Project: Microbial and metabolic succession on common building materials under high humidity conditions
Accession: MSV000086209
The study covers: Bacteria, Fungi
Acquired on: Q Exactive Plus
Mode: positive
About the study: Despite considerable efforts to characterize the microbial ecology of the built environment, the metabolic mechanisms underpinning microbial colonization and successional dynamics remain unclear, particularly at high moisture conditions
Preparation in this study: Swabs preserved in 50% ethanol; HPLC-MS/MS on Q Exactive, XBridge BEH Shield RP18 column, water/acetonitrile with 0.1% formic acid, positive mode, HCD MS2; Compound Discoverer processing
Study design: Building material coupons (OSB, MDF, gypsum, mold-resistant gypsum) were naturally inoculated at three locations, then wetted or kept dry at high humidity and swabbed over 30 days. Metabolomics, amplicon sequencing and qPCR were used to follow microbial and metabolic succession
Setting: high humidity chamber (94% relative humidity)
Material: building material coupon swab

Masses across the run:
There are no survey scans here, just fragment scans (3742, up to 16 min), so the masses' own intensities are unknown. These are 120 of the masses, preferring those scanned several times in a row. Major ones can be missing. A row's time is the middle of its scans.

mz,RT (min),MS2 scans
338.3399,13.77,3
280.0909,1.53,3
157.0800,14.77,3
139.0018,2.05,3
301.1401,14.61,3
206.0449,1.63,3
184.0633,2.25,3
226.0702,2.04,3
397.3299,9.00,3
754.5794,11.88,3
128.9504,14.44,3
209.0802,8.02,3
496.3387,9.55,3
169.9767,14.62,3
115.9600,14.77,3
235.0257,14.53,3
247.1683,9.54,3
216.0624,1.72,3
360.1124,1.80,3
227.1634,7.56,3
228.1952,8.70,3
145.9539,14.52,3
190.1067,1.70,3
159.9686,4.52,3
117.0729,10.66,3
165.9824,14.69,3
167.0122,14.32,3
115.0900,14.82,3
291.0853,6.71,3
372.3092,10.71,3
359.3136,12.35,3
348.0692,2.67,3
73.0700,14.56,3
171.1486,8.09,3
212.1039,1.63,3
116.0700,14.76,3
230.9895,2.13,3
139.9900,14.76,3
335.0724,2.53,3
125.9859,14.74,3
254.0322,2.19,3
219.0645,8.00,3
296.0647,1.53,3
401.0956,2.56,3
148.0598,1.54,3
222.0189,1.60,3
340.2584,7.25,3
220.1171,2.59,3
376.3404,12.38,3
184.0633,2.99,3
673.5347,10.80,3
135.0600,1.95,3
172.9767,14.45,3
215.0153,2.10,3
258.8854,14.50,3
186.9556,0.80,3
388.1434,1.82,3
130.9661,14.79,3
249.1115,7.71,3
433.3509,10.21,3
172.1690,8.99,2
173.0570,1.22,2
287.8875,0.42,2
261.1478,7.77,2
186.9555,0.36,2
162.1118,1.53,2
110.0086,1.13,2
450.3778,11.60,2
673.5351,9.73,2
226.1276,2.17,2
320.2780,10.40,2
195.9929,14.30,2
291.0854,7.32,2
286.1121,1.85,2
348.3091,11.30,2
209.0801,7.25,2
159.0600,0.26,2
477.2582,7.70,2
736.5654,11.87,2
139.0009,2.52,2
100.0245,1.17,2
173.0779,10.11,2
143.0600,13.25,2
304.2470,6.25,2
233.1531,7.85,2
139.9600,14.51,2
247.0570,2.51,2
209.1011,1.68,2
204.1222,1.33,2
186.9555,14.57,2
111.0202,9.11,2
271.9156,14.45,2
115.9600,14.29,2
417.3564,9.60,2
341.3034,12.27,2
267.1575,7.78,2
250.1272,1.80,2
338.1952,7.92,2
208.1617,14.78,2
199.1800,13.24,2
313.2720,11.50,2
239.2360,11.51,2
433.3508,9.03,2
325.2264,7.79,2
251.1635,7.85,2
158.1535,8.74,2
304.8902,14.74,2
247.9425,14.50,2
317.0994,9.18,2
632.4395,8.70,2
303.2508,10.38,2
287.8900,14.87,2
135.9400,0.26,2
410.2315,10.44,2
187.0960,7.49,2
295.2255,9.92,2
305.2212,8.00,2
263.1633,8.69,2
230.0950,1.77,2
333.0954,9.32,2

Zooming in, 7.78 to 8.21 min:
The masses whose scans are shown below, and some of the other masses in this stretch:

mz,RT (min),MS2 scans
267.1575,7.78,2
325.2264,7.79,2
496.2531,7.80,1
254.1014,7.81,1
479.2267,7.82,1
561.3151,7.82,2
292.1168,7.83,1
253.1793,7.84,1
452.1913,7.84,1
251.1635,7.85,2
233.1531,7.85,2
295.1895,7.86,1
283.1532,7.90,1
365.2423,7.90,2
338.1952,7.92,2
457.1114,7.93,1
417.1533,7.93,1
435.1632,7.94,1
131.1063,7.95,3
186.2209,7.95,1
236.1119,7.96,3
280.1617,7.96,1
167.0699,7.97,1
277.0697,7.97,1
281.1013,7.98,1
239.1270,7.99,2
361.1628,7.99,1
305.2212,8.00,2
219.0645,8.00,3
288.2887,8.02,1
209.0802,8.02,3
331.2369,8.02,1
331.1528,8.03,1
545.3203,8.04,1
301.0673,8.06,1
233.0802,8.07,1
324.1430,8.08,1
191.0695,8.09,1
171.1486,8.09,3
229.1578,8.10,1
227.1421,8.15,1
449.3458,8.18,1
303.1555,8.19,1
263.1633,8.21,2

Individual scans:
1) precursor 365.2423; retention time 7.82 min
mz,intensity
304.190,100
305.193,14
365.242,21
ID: Likely formula C20H32N2O4 ([M+H]+, ion C20H33N2O4+). Confidence 0.81.
Peak assignments: 304.190: C18H26NO3+ (C2H7NO lost); 365.242: precursor

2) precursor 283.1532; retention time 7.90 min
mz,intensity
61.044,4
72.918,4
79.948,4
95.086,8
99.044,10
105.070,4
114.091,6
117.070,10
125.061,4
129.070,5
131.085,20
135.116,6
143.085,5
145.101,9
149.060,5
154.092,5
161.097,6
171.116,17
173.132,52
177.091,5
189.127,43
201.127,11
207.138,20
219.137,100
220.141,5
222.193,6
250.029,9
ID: Likely formula C15H22O5 ([M+H]+, ion C15H23O5+). Confidence 0.92.
Peak assignments: 95.086: C7H11+ (C8H12O5 lost); 99.044: C5H7O2+ (C10H16O3 lost); 105.070: C8H9+ (C7H14O5 lost); 117.070: C9H9+ (C6H14O5 lost); 125.061: C7H9O2+ (C8H14O3 lost); 129.070: C10H9+; 131.085: C10H11+ (C5H12O5 lost); 135.116: C10H15+ (C5H8O5 lost); 143.085: C11H11+; 145.101: C11H13+ (C4H10O5 lost); 149.060: C9H9O2+ (C6H14O3 lost); 161.097: C11H13O+ (C4H10O4 lost); 171.116: C13H15+; 173.132: C13H17+ (C2H6O5 lost); 177.091: C11H13O2+ (C4H10O3 lost); 189.127: C13H17O+ (C2H6O4 lost); 201.127: C14H17O+; 207.138: C13H19O2+ (C2H4O3 lost); 219.137: C14H19O2+ (CH2O2 + H2O lost)

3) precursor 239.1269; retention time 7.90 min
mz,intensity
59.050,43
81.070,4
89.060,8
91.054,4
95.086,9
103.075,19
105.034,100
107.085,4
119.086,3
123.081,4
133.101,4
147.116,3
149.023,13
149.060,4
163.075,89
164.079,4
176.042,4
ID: Likely formula C13H18O4 ([M+H]+, ion C13H19O4+). Confidence 0.97.
Peak assignments: 59.050: C3H7O+ (C10H12O3 lost); 81.070: C6H9+ (C7H10O4 lost); 89.060: C4H9O2+ (C9H10O2 lost); 91.054: C7H7+ (C6H12O4 lost); 95.086: C7H11+ (C6H8O4 lost); 103.075: C5H11O2+ (C8H8O2 lost); 105.034: C7H5O+ (C6H14O3 lost); 123.081: C8H11O+ (C5H8O3 lost); 133.101: C10H13+ (C3H6O4 lost); 149.060: C9H9O2+ (C4H10O2 lost); 163.075: C10H11O2+ (C3H8O2 lost)
Structure candidates for C13H18O4 [M+H]+, most likely first: 2-[2-(2-methoxyethoxy)ethoxy]-1-phenylethanone, COCCOCCOCC(=O)c1ccccc1 0.14; 1-(2-hydroxypropoxy)propan-2-yl benzoate, CC(O)COCC(C)OC(=O)c1ccccc1 0.09; something else 0.77

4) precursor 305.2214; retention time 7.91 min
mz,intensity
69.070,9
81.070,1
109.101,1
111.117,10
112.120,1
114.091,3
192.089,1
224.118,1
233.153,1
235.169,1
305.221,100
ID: Tentative composition C18H29N2O2+. Confidence 0.53.
Peak assignments: 69.070: C5H9+; 81.070: C6H9+; 109.101: C8H13+ (C10H16N2O2 lost); 111.117: C8H15+ (C10H14N2O2 lost); 114.091: C6H12NO+ (C12H17NO lost); 233.153: C15H21O2+ (C3H8N2 lost); 235.169: C15H23O2+ (C3H6N2 lost); 305.221: precursor

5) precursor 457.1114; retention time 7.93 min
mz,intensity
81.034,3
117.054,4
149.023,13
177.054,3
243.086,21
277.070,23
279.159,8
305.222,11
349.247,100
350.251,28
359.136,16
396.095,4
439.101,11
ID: Tentative composition C17H22N4O9P+. Some main peaks are unassigned, so the spectrum may be mixed.

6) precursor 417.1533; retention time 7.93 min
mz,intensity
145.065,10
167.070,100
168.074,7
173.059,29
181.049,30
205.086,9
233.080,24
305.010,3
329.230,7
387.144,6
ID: Ion formula C22H25O8+; adduct and structure open. Confidence 0.99.
Peak assignments: 145.065: C10H9O+; 167.070: C9H11O3+; 173.059: C11H9O2+; 181.049: C9H9O4+; 205.086: C12H13O3+; 233.080: C13H13O4+ (C9H12O4 lost); 387.144: C21H23O7+ (CH2O lost)
Structure candidates for C22H26O9 [M+H-H2O]+, most likely first: Ciwujiatone, COc1cc(C(=O)C2COC(c3cc(OC)c(O)c(OC)c3)C2CO)cc(OC)c1O 0.34; something else 0.66

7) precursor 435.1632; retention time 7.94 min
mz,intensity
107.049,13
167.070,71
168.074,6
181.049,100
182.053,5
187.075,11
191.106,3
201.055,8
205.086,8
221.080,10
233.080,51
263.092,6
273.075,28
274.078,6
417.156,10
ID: Likely formula C22H26O9 ([M+H]+, ion C22H27O9+). Confidence 0.98.
Peak assignments: 107.049: C7H7O+; 167.070: C9H11O3+; 181.049: C9H9O4+; 187.075: C12H11O2+; 201.055: C12H9O3+; 205.086: C12H13O3+; 221.080: C12H13O4+; 233.080: C13H13O4+; 263.092: C14H15O5+ (C8H12O4 lost); 273.075: C15H13O5+ (C7H14O4 lost); 417.156: C22H25O8+ (H2O lost)
Structure candidates for C22H26O9 [M+H]+, most likely first: Ciwujiatone, COc1cc(C(=O)C2COC(c3cc(OC)c(O)c(OC)c3)C2CO)cc(OC)c1O 0.43; something else 0.57

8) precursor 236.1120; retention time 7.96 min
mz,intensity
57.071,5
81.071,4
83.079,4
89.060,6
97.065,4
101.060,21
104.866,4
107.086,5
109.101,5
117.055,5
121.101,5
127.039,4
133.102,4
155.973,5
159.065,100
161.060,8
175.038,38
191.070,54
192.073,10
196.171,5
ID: Ion formula C9H18NO6+; adduct and structure open. Confidence 0.92.
Peak assignments: 57.071: C4H9+ (C5H9NO6 lost); 89.060: C4H9O2+ (C5H9NO4 lost); 97.065: C6H9O+ (C3H9NO5 lost); 101.060: C5H9O2+ (C4H9NO4 lost); 107.086: C8H11+; 109.101: C8H13+ (CH5NO6 lost); 117.055: C5H9O3+ (C4H9NO3 lost); 159.065: C7H11O4+ (C2H7NO2 lost)
Structure candidates for C9H14O6 [M+NH4]+, most likely first: triacetin, CC(=O)OCC(COC(C)=O)OC(C)=O 0.39; dimethyl 3-acetyloxypentanedioate, COC(=O)CC(CC(=O)OC)OC(C)=O 0.04; something else 0.57

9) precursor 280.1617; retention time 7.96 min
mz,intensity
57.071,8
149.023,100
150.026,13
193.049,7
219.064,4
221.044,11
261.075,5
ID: Likely formula C16H22O4 ([M+H]+, ion C16H23O4+). What was isolated is the M+1 isotope of that ion. Confidence 0.81.

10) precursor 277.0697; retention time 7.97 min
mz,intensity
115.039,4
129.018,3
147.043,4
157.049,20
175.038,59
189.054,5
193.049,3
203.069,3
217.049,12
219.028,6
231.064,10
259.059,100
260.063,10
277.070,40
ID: Ion formula C14H13O6+; adduct and structure open. Confidence 1.00.
Peak assignments: 115.039: C5H7O3+ (C9H6O3 lost); 157.049: C7H9O4+ (C7H4O2 lost); 175.038: C10H7O3+ (C4H6O3 lost); 189.054: C11H9O3+ (C3H4O3 lost); 217.049: C12H9O4+ (C2H4O2 lost); 219.028: C11H7O5+ (C3H6O lost); 231.064: C13H11O4+ (CH2O2 lost); 259.059: C14H11O5+ (H2O lost); 277.070: precursor

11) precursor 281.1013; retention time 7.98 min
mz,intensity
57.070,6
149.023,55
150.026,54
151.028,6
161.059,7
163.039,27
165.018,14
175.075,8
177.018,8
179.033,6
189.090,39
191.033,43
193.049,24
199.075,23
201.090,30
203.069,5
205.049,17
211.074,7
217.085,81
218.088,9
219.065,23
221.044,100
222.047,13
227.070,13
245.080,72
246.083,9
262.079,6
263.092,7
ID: Tentatively CC(O)CC(O)Cc1cc2cc(O)cc(O)c2c(=O)o1 (C14H16O6, [M+H]+). Confidence 0.57.
Peak assignments: 57.070: C4H9+; 149.023: C8H5O3+ (C6H12O3 lost); 161.059: C10H9O2+ (C4H8O4 lost); 163.039: C9H7O3+ (C5H10O3 lost); 165.018: C8H5O4+ (C6H12O2 lost); 175.075: C11H11O2+ (C3H6O4 lost); 177.018: C9H5O4+ (C5H12O2 lost); 179.033: C9H7O4+ (C5H10O2 lost); 189.090: C12H13O2+ (C2H4O4 lost); 191.033: C10H7O4+ (C4H10O2 lost); 193.049: C10H9O4+ (C4H8O2 lost); 199.075: C13H11O2+; 201.090: C13H13O2+ (CH4O4 lost); 205.049: C11H9O4+ (C3H8O2 lost); 217.085: C13H13O3+ (CH2O2 + H2O lost); 219.065: C12H11O4+ (C2H6O2 lost); 221.044: C11H9O5+ (C3H8O lost); 227.070: C14H11O3+ (3 H2O lost); 245.080: C14H13O4+ (2 H2O lost); 263.092: C14H15O5+ (H2O lost)
Structure candidates for C14H16O6 [M+H]+, most likely first: CC(O)CC(O)Cc1cc2cc(O)cc(O)c2c(=O)o1 0.57; something else 0.43

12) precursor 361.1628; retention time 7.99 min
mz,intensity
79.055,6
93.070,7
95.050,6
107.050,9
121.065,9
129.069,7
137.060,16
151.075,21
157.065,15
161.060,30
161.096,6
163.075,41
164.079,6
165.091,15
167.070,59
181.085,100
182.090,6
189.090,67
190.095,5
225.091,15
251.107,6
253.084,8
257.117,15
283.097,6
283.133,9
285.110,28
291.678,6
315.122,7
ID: Ion formula C20H25O6+; adduct and structure open. Confidence 1.00.
Peak assignments: 79.055: C6H7+; 93.070: C7H9+; 95.050: C6H7O+; 107.050: C7H7O+; 121.065: C8H9O+; 129.069: C10H9+; 137.060: C8H9O2+; 151.075: C9H11O2+; 157.065: C11H9O+; 161.060: C10H9O2+; 161.096: C11H13O+; 163.075: C10H11O2+ (C10H14O4 lost); 165.091: C10H13O2+ (C10H12O4 lost); 167.070: C9H11O3+ (C11H14O3 lost); 181.085: C10H13O3+ (C10H12O3 lost); 189.090: C12H13O2+ (C8H12O4 lost); 225.091: C15H13O2+ (C5H12O4 lost); 251.107: C17H15O2+; 257.117: C16H17O3+ (C4H8O3 lost); 283.097: C17H15O4+; 283.133: C18H19O3+ (C2H6O3 lost); 315.122: C18H19O5+ (C2H6O lost)

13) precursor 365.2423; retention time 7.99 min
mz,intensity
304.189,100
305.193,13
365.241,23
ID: Ion formula C20H33N2O4+; adduct and structure open. Confidence 0.92.
Peak assignments: 304.189: C18H26NO3+ (C2H7NO lost); 365.241: precursor
Structure candidates for C20H32N2O4 [M+H]+, most likely first: CCONC(=O)CC(CCCC1CCCCC1)c1nc(C(C)=O)c(C)o1 0.37; something else 0.63

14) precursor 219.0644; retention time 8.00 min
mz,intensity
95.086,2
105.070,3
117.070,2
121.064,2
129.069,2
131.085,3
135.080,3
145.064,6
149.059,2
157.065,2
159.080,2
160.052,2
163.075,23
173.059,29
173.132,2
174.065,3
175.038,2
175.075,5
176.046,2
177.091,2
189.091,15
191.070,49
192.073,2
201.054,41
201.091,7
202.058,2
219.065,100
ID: Ion formula C12H11O4+; adduct and structure open. Confidence 1.00.
Peak assignments: 105.070: C8H9+ (C4H2O4 lost); 117.070: C9H9+ (C3H2O4 lost); 131.085: C10H11+ (C2O4 lost); 135.080: C9H11O+ (C3O3 lost); 145.064: C10H9O+ (C2H2O3 lost); 163.075: C10H11O2+ (C2O2 lost); 173.059: C11H9O2+ (CH2O2 lost); 175.075: C11H11O2+ (CO2 lost); 191.070: C11H11O3+ (CO lost); 201.054: C12H9O3+ (H2O lost); 219.065: precursor

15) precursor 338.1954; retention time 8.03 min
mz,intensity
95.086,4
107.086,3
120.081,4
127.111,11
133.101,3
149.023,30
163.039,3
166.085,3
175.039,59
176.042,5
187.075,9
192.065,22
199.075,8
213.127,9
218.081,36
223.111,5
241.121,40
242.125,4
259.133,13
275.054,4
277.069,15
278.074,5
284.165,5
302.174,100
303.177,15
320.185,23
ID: Likely formula C18H27NO5 ([M+H]+, ion C18H28NO5+). Confidence 0.94.
Peak assignments: 95.086: C7H11+; 127.111: C8H15O+; 149.023: C8H5O3+ (C10H23NO2 lost); 175.039: C10H7O3+; 192.065: C10H10NO3+ (C8H18O2 lost); 213.127: C15H17O+; 223.111: C16H15O+; 241.121: C16H17O2+; 259.133: C16H19O3+; 284.165: C18H22NO2+ (3 H2O lost); 302.174: C18H24NO3+ (2 H2O lost); 320.185: C18H26NO4+ (H2O lost)

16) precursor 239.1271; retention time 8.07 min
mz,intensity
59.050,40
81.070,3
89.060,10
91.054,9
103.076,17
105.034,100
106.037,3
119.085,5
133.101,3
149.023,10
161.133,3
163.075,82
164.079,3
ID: Likely formula C13H18O4 ([M+H]+, ion C13H19O4+). Confidence 0.99.
Peak assignments: 59.050: C3H7O+ (C10H12O3 lost); 89.060: C4H9O2+ (C9H10O2 lost); 91.054: C7H7+ (C6H12O4 lost); 103.076: C5H11O2+ (C8H8O2 lost); 105.034: C7H5O+ (C6H14O3 lost); 119.085: C9H11+ (C4H8O4 lost); 163.075: C10H11O2+ (C3H8O2 lost)
Structure candidates for C13H18O4 [M+H]+, most likely first: 2-[2-(2-methoxyethoxy)ethoxy]-1-phenylethanone, COCCOCCOCC(=O)c1ccccc1 0.14; 1-(2-hydroxypropoxy)propan-2-yl benzoate, CC(O)COCC(C)OC(=O)c1ccccc1 0.09; something else 0.77

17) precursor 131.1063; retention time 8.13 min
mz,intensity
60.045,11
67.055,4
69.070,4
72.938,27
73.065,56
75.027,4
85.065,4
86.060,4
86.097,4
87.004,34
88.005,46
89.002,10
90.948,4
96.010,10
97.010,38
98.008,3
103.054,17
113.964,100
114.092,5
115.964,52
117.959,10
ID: Likely formula C7H14O2 ([M+H]+, ion C7H15O2+). Some main peaks are unassigned, so the spectrum may be mixed.

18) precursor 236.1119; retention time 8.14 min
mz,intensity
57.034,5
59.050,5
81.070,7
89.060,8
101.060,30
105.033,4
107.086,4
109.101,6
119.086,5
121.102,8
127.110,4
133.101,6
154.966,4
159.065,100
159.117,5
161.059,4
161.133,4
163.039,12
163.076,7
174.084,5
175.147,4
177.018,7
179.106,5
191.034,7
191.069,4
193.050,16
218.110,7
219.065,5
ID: Tentative composition C9H18NO6+. Confidence 0.88.
Peak assignments: 57.034: C3H5O+ (C6H13NO5 lost); 59.050: C3H7O+ (C6H11NO5 lost); 81.070: C6H9+ (C3H9NO6 lost); 89.060: C4H9O2+ (C5H9NO4 lost); 101.060: C5H9O2+ (C4H9NO4 lost); 107.086: C8H11+; 109.101: C8H13+ (CH5NO6 lost); 159.065: C7H11O4+ (C2H7NO2 lost)

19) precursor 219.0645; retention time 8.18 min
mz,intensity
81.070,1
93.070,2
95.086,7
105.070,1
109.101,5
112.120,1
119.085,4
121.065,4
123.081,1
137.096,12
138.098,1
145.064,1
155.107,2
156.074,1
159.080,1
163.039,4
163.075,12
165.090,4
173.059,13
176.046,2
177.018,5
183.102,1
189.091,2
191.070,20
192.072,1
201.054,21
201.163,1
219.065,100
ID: Likely formula C12H10O4 ([M+H]+, ion C12H11O4+). Confidence 0.72.
Peak assignments: 105.070: C8H9+ (C4H2O4 lost); 119.085: C9H11+ (C3O4 lost); 121.065: C8H9O+ (C4H2O3 lost); 145.064: C10H9O+ (C2H2O3 lost); 163.039: C9H7O3+ (C3H4O lost); 163.075: C10H11O2+ (C2O2 lost); 173.059: C11H9O2+ (CH2O2 lost); 177.018: C9H5O4+ (C3H6 lost); 191.070: C11H11O3+ (CO lost); 201.054: C12H9O3+ (H2O lost); 219.065: precursor
Structure candidates for C12H10O4 [M+H]+, most likely first: Orthosporinin, CC=Cc1cc2cc(O)cc(O)c2c(=O)o1 0.23; something else 0.77

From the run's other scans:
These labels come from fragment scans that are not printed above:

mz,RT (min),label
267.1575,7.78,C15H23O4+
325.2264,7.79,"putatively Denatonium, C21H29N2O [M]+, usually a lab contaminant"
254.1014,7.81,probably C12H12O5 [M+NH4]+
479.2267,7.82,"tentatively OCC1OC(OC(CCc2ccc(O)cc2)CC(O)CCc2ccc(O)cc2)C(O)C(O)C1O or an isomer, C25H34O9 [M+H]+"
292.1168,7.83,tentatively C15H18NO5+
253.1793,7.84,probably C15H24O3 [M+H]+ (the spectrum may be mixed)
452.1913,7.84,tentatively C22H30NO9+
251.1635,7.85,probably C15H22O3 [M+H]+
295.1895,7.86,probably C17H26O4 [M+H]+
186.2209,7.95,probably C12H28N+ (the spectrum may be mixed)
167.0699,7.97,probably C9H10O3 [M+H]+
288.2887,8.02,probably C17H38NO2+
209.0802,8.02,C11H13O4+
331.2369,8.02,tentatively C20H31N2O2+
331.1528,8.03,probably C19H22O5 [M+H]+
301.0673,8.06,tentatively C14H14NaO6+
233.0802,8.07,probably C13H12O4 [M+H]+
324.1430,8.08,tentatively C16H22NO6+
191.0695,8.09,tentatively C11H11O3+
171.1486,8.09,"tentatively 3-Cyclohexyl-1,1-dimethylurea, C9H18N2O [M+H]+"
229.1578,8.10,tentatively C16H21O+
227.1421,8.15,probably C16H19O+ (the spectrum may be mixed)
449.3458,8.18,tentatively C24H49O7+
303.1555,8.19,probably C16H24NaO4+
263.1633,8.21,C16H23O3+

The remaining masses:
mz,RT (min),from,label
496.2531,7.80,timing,probably [M+NH4]+ of the molecule that gives 479.2267 (C25H34O9)
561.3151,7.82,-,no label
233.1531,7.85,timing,probably [M+H-H2O]+ of the molecule that gives 251.1635 (C15H22O3)
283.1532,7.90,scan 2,probably C15H22O5 [M+H]+
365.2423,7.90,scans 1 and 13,probably C20H32N2O4 [M+H]+
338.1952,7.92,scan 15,probably C18H27NO5 [M+H]+
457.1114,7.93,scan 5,tentatively C17H22N4O9P+ (the spectrum may be mixed)
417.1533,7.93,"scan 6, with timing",probably [M+H-H2O]+ of the molecule that gives 435.1632 (C22H26O9)
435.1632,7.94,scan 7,probably C22H26O9 [M+H]+
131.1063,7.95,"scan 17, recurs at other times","probably C7H14O2 [M+H]+ (the spectrum may be mixed) (perhaps background, or a peak's tail)"
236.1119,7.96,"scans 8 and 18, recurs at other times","C9H18NO6+ (perhaps background, or a peak's tail)"
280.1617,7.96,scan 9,perhaps an isotope peak of C16H23O4+
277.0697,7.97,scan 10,C14H13O6+
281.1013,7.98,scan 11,"tentatively CC(O)CC(O)Cc1cc2cc(O)cc(O)c2c(=O)o1, C14H16O6 [M+H]+"
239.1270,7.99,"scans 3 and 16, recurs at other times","probably C13H18O4 [M+H]+ (perhaps background, or a peak's tail)"
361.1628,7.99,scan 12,C20H25O6+
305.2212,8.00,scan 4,tentatively C18H29N2O2+
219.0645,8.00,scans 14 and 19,probably C12H10O4 [M+H]+
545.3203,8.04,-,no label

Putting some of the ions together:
- At 7.82 min, 2 masses probably come from one molecule, tentatively OCC1OC(OC(CCc2ccc(O)cc2)CC(O)CCc2ccc(O)cc2)C(O)C(O)C1O or an isomer (C25H34O9): 479.2267 [M+H]+ and 496.2531 [M+NH4]+.
- At 7.85 min, 2 masses probably come from one molecule, C15H22O3: 251.1635 [M+H]+ and 233.1531 [M+H-H2O]+.
- At 7.94 min, 2 masses probably come from one molecule, C22H26O9: 435.1632 [M+H]+ and 417.1533 [M+H-H2O]+.